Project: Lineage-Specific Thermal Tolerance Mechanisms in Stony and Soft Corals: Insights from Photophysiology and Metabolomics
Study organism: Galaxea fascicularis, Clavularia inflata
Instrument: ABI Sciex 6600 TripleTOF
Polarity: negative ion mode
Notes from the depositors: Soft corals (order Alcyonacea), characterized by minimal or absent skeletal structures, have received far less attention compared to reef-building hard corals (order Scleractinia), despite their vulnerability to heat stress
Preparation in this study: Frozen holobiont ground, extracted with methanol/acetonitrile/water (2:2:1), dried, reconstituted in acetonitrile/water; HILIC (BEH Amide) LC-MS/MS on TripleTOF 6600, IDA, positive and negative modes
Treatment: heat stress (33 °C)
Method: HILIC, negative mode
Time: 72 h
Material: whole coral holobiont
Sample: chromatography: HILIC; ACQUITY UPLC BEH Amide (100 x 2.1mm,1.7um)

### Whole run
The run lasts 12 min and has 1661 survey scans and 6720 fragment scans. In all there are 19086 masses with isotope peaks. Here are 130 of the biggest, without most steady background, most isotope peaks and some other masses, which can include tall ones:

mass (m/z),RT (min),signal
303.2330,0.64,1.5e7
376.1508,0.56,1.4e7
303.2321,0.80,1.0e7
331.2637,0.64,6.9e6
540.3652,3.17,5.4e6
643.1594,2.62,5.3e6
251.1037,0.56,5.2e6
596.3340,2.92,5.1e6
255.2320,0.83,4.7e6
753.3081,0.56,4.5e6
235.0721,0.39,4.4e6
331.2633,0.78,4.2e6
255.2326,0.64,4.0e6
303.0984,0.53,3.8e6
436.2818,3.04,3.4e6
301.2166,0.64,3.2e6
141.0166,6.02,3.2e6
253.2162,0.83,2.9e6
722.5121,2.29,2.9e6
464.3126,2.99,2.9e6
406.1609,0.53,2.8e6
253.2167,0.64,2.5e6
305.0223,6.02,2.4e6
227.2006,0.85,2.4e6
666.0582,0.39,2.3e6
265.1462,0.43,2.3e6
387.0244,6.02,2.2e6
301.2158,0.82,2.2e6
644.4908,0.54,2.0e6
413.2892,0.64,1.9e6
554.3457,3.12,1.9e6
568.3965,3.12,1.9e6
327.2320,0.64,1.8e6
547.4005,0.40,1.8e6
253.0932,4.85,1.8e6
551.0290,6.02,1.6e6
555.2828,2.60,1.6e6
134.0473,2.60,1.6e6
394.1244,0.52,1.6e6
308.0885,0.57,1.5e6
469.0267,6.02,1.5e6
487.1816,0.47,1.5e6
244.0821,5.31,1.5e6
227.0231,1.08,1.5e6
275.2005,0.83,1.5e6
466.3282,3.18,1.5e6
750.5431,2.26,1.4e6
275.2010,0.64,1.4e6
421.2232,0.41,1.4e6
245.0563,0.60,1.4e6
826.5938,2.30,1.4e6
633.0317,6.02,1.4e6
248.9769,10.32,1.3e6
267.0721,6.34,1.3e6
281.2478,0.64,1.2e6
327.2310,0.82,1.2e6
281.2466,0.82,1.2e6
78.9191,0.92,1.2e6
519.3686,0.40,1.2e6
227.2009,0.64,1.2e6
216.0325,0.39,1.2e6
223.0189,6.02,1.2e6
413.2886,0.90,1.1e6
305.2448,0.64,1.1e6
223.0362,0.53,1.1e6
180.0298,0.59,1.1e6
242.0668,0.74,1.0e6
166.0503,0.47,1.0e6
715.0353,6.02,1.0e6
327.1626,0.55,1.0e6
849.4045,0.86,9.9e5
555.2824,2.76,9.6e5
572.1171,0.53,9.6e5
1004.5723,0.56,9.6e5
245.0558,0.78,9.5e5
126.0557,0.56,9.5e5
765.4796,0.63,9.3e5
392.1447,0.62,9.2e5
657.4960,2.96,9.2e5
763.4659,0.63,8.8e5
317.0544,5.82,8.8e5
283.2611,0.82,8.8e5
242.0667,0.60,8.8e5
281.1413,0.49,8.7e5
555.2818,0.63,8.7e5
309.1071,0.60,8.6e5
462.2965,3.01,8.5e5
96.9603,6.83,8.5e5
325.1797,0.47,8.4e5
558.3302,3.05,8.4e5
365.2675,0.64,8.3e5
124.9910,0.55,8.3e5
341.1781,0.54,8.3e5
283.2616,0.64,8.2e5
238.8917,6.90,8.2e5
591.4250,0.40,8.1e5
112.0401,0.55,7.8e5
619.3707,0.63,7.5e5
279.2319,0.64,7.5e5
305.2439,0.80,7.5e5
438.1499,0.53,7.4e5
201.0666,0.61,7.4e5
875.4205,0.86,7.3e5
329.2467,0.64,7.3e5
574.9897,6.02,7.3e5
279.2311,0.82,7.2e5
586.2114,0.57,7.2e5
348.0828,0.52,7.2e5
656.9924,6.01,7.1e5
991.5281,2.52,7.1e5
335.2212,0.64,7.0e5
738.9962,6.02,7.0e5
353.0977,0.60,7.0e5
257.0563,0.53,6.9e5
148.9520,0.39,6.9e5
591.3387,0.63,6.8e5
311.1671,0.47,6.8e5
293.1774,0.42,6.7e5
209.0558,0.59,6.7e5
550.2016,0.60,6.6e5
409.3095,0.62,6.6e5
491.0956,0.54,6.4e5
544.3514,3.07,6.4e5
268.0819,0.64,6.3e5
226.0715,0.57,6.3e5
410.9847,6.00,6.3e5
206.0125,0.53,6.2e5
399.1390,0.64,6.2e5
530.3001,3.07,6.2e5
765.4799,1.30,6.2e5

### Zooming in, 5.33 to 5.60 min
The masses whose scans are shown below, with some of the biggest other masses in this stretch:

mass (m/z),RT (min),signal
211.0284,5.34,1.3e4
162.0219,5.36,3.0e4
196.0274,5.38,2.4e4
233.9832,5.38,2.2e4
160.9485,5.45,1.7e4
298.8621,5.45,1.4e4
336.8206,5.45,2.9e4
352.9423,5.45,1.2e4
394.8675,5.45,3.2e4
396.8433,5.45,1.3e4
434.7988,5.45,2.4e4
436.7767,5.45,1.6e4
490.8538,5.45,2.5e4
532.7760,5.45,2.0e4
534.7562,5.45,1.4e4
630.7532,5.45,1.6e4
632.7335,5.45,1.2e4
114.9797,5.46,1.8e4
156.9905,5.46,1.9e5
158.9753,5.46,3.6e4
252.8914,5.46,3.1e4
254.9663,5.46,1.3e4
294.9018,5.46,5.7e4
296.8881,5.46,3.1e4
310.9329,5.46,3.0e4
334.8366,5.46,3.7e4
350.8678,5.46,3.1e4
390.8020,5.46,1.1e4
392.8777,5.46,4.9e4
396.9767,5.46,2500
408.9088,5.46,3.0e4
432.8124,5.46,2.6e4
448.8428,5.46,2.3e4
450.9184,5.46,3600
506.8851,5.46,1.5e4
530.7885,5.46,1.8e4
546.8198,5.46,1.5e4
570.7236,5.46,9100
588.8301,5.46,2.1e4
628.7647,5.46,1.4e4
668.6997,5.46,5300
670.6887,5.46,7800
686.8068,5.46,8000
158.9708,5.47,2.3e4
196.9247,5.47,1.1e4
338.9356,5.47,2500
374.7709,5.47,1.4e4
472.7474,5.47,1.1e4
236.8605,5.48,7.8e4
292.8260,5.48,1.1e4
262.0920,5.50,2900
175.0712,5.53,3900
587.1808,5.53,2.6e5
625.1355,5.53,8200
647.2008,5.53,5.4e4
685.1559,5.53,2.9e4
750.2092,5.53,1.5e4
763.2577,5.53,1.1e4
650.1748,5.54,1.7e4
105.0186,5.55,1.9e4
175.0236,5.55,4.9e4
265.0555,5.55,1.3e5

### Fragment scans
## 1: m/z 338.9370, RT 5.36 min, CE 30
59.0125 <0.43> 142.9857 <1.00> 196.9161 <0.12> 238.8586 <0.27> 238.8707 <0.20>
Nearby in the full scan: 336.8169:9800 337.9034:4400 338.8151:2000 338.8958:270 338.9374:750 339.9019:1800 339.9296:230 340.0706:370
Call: Likely inorganic or metal-containing ion. Estimated probability 0.80. The spectrum may be mixed.

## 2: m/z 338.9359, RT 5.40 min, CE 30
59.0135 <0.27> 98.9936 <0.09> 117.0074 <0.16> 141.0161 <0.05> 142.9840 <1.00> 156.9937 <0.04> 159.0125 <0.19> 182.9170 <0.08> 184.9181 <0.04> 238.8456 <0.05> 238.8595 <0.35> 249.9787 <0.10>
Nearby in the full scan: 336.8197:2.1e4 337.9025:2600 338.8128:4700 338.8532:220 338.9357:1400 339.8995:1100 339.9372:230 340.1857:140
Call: Likely inorganic or metal-containing ion. Estimated probability 0.80. The spectrum may be mixed.

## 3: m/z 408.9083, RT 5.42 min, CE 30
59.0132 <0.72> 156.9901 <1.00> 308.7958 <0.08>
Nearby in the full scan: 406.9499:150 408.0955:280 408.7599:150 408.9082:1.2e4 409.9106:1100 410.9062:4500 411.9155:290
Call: Probably not a sample metabolite as such: salt cluster ion, C5H8O14SNa2K-. A better scan would help confirm this. Estimated probability 0.79.

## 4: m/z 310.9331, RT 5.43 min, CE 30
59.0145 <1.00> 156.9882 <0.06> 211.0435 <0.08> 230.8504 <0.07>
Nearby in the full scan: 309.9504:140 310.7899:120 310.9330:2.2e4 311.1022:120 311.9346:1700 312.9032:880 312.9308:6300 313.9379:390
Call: Probably not a sample metabolite as such: salt cluster ion, C4H10O9PK2-. A better scan would help confirm this. Estimated probability 0.94.

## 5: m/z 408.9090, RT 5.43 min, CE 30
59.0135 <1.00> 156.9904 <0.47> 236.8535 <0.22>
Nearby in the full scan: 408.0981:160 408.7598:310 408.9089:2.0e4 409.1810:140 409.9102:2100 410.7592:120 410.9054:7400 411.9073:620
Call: Probably not a sample metabolite as such: salt cluster ion, C5H8O14SNa2K-. A better scan would help confirm this. Estimated probability 0.79.

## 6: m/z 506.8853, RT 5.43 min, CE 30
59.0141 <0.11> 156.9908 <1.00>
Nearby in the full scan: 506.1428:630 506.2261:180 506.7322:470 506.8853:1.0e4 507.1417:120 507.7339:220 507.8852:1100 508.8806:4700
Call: Probably not a sample metabolite as such: salt cluster ion, C4H6O13F6P2Na3-. A better scan would help confirm this. Estimated probability 0.76.

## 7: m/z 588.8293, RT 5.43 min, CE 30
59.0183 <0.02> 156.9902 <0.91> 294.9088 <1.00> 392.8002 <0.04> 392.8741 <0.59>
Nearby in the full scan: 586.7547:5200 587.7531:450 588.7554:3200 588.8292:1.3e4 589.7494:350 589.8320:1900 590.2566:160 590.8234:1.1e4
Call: Probably not a sample metabolite as such: salt cluster ion, C8H7O14ClF3Na4K2-. Estimated probability 0.71.

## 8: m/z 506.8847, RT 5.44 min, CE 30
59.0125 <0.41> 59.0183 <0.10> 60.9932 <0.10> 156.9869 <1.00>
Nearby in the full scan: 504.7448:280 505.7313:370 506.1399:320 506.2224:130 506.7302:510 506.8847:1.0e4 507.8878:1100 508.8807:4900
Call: Probably not a sample metabolite as such: salt cluster ion, C4H6O13F6P2Na3-. A better scan would help confirm this. Estimated probability 0.76.

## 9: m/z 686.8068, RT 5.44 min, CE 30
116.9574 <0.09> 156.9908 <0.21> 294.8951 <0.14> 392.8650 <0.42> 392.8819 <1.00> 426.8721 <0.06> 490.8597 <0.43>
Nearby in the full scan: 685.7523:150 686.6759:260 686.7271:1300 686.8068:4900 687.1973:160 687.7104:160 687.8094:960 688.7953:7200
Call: Likely inorganic or metal-containing ion. A better scan would help confirm this. Estimated probability 0.78.

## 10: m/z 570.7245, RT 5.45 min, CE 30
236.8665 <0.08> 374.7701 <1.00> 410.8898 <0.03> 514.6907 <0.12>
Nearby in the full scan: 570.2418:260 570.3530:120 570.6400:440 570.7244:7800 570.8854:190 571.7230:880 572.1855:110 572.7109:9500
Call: Likely inorganic or metal-containing ion. Estimated probability 0.80.

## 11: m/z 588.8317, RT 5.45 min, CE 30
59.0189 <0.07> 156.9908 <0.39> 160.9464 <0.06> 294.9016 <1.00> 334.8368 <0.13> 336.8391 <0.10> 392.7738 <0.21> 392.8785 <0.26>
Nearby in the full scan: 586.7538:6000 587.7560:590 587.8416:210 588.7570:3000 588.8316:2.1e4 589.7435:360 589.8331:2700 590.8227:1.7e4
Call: Probably not a sample metabolite as such: salt cluster ion, C8H7O14ClF3Na4K2-. Estimated probability 0.71.

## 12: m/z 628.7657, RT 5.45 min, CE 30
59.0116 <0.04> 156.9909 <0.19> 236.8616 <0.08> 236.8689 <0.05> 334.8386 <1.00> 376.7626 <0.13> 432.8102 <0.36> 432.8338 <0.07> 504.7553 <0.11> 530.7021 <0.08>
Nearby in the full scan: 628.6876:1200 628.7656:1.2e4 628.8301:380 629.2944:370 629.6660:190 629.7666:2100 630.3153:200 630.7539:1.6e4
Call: Likely inorganic or metal-containing ion. Estimated probability 0.80.

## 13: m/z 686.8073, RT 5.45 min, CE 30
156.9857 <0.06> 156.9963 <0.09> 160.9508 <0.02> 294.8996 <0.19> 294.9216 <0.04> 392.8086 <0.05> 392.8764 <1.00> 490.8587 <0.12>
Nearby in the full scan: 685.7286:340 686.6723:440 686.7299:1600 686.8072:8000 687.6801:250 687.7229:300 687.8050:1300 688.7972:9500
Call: Likely inorganic or metal-containing ion. Estimated probability 0.80.

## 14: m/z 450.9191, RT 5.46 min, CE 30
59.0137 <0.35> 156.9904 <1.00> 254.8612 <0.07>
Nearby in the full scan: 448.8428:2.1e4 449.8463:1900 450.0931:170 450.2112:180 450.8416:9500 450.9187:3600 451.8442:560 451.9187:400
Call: Probably not a sample metabolite as such: salt cluster ion, C2H9O12F3PNa6-. Estimated probability 0.89. The spectrum may be mixed.

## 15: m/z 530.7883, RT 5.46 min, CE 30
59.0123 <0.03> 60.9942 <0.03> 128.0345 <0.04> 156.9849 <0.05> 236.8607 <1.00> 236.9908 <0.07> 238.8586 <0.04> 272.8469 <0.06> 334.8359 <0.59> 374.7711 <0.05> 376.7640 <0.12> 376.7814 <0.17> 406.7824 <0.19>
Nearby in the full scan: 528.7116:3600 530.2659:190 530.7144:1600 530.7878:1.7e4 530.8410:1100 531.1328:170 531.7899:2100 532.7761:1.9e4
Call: Likely inorganic or metal-containing ion. Estimated probability 0.80.

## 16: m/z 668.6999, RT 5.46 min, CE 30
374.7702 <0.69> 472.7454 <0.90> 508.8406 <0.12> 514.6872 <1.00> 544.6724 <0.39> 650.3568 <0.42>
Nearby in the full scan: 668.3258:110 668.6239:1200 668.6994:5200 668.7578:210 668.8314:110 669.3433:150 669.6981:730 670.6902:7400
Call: Likely inorganic or metal-containing ion. Estimated probability 0.80.

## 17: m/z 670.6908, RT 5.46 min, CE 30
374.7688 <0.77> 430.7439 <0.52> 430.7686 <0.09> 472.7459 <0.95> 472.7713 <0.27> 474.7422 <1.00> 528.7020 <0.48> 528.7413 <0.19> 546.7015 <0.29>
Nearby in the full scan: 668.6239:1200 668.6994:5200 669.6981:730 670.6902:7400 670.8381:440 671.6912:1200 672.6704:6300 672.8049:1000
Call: Likely inorganic or metal-containing ion. Estimated probability 0.80.

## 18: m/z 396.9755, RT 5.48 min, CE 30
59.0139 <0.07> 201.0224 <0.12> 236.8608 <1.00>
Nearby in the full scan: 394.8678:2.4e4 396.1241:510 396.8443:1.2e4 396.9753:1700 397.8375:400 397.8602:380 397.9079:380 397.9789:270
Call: Likely inorganic or metal-containing ion. Estimated probability 0.80. The spectrum may be mixed.

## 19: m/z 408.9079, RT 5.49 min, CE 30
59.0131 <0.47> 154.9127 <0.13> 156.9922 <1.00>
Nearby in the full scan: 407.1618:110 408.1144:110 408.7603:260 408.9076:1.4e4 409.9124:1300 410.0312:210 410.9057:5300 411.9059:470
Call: Probably not a sample metabolite as such: salt cluster ion, C5H8O14SNa2K-. A better scan would help confirm this. Estimated probability 0.79.

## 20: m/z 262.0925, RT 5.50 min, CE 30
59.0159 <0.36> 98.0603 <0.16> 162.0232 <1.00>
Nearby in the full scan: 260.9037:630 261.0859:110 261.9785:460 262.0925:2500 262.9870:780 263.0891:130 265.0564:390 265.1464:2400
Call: Ion formula probably C10H16NO7-. This ion alone may not settle the call. Much of the strong signal is not assigned to this ion.

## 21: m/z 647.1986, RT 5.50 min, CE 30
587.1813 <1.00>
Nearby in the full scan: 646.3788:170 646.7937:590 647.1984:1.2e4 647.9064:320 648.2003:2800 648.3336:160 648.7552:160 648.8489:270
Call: C24H39O20-; most likely C22H36O18 as [M+CH3COO]-. No structure assigned. This ion alone may not settle the call. Estimated probability 0.75.
Peak formulas, by exact mass:
- 587.1813 C22H35O18-

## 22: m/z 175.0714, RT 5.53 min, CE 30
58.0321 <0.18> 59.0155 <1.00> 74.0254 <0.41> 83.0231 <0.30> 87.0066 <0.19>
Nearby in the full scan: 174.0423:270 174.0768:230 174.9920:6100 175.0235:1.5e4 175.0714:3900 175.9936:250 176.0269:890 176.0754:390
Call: Ion formula probably C6H11N2O4-. Estimated probability 0.54. The spectrum may be mixed.
Peak formulas, by exact mass:
- 59.0155 C2H3O2-
- 74.0254 C2H4NO2-

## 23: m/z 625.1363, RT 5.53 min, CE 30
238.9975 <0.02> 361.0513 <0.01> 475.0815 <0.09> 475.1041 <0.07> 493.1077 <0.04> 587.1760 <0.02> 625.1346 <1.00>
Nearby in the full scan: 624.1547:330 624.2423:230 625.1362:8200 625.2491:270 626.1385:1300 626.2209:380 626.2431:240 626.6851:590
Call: Ion formula probably C27H29O17-. A better scan would help confirm this.

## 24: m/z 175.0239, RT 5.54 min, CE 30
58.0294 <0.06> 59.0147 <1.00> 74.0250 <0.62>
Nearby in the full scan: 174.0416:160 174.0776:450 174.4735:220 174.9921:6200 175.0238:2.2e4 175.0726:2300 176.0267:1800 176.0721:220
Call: Ion formula probably C6H7O6-. Estimated probability 0.59.
Peak formulas, by exact mass:
- 59.0147 C2H3O2-

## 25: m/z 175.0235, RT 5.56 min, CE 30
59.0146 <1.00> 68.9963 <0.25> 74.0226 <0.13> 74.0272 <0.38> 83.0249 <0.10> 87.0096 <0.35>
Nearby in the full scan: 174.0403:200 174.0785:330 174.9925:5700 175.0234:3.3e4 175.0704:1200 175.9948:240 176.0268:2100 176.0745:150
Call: Ion formula probably C6H7O6-. Estimated probability 0.52.
Peak formulas, by exact mass:
- 59.0146 C2H3O2-
- 68.9963 C3HO2-
- 87.0096 C3H3O3-

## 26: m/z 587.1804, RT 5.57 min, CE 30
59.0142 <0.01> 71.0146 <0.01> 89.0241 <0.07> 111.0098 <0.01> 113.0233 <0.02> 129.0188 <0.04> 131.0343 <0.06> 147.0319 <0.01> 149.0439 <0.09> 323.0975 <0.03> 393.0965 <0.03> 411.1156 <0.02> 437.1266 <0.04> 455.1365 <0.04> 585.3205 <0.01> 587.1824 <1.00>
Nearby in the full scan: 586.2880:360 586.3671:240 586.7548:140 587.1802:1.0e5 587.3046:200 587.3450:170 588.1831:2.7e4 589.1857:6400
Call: Elutes with scan 21, and the two masses fit one molecule, C22H36O18, as [M+CH3COO]- there and [M-H]- here. So this ion is probably C22H35O18-.
Peak formulas, by exact mass:
- 59.0142 C2H3O2-
- 71.0146 C3H3O2-
- 89.0241 C3H5O3-
- 111.0098 C5H3O3-
- 113.0233 C5H5O3-
- 129.0188 C5H5O4-
- 131.0343 C5H7O4-
- 149.0439 C5H9O5-
- 323.0975 C12H19O10-
- 411.1156 C15H23O13-
- 437.1266 C17H25O13-
- 455.1365 C17H27O14-
- 587.1824 C22H35O18- (precursor)

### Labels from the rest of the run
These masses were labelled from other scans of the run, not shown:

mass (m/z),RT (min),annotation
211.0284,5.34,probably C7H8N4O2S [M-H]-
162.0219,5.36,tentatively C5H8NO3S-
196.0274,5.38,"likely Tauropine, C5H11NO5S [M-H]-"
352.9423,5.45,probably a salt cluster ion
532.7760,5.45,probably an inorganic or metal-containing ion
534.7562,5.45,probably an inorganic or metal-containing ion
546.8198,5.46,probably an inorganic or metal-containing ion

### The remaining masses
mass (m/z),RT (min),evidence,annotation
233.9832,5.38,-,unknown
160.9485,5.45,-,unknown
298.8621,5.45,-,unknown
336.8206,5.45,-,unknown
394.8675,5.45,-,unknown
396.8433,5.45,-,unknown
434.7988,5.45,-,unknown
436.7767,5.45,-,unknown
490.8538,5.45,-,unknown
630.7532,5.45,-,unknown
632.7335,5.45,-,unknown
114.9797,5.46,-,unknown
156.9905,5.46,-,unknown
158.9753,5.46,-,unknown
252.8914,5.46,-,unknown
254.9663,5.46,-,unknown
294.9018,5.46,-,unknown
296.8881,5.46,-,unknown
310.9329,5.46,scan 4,probably a salt cluster ion
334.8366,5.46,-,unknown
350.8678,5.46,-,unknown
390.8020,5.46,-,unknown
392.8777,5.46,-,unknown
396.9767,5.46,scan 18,probably an inorganic or metal-containing ion
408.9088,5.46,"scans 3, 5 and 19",probably a salt cluster ion
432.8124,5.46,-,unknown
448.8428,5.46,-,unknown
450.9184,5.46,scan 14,probably a salt cluster ion
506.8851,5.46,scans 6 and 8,probably a salt cluster ion
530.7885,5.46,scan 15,probably an inorganic or metal-containing ion
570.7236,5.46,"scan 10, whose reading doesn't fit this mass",unknown
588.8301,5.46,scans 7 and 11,probably a salt cluster ion
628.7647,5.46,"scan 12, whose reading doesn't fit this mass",unknown
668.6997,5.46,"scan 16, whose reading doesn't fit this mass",unknown
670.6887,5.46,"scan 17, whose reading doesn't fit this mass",unknown
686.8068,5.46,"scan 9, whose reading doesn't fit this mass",unknown
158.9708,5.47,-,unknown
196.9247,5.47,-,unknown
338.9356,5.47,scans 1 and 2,probably an inorganic or metal-containing ion
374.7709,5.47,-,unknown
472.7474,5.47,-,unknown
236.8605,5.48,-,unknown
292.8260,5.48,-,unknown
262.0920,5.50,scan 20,tentatively C10H16NO7- (the spectrum may be mixed)
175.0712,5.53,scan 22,tentatively C6H11N2O4- (the spectrum may be mixed)
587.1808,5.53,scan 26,probably C22H36O18 [M-H]-
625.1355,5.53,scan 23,tentatively C27H29O17-
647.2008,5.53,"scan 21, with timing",probably [M+CH3COO]- of the molecule that gives 587.1808 (C22H36O18)
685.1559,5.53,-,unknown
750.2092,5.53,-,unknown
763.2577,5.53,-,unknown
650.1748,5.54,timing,probably [M+NO3]- of the molecule that gives 587.1808 (C22H36O18)
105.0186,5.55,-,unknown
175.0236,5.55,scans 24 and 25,tentatively C6H7O6-
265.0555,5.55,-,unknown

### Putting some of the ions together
- At 5.53 min, 3 masses probably come from one molecule, C22H36O18: 587.1808 [M-H]-, 647.2008 [M+CH3COO]- and 650.1748 [M+NO3]-.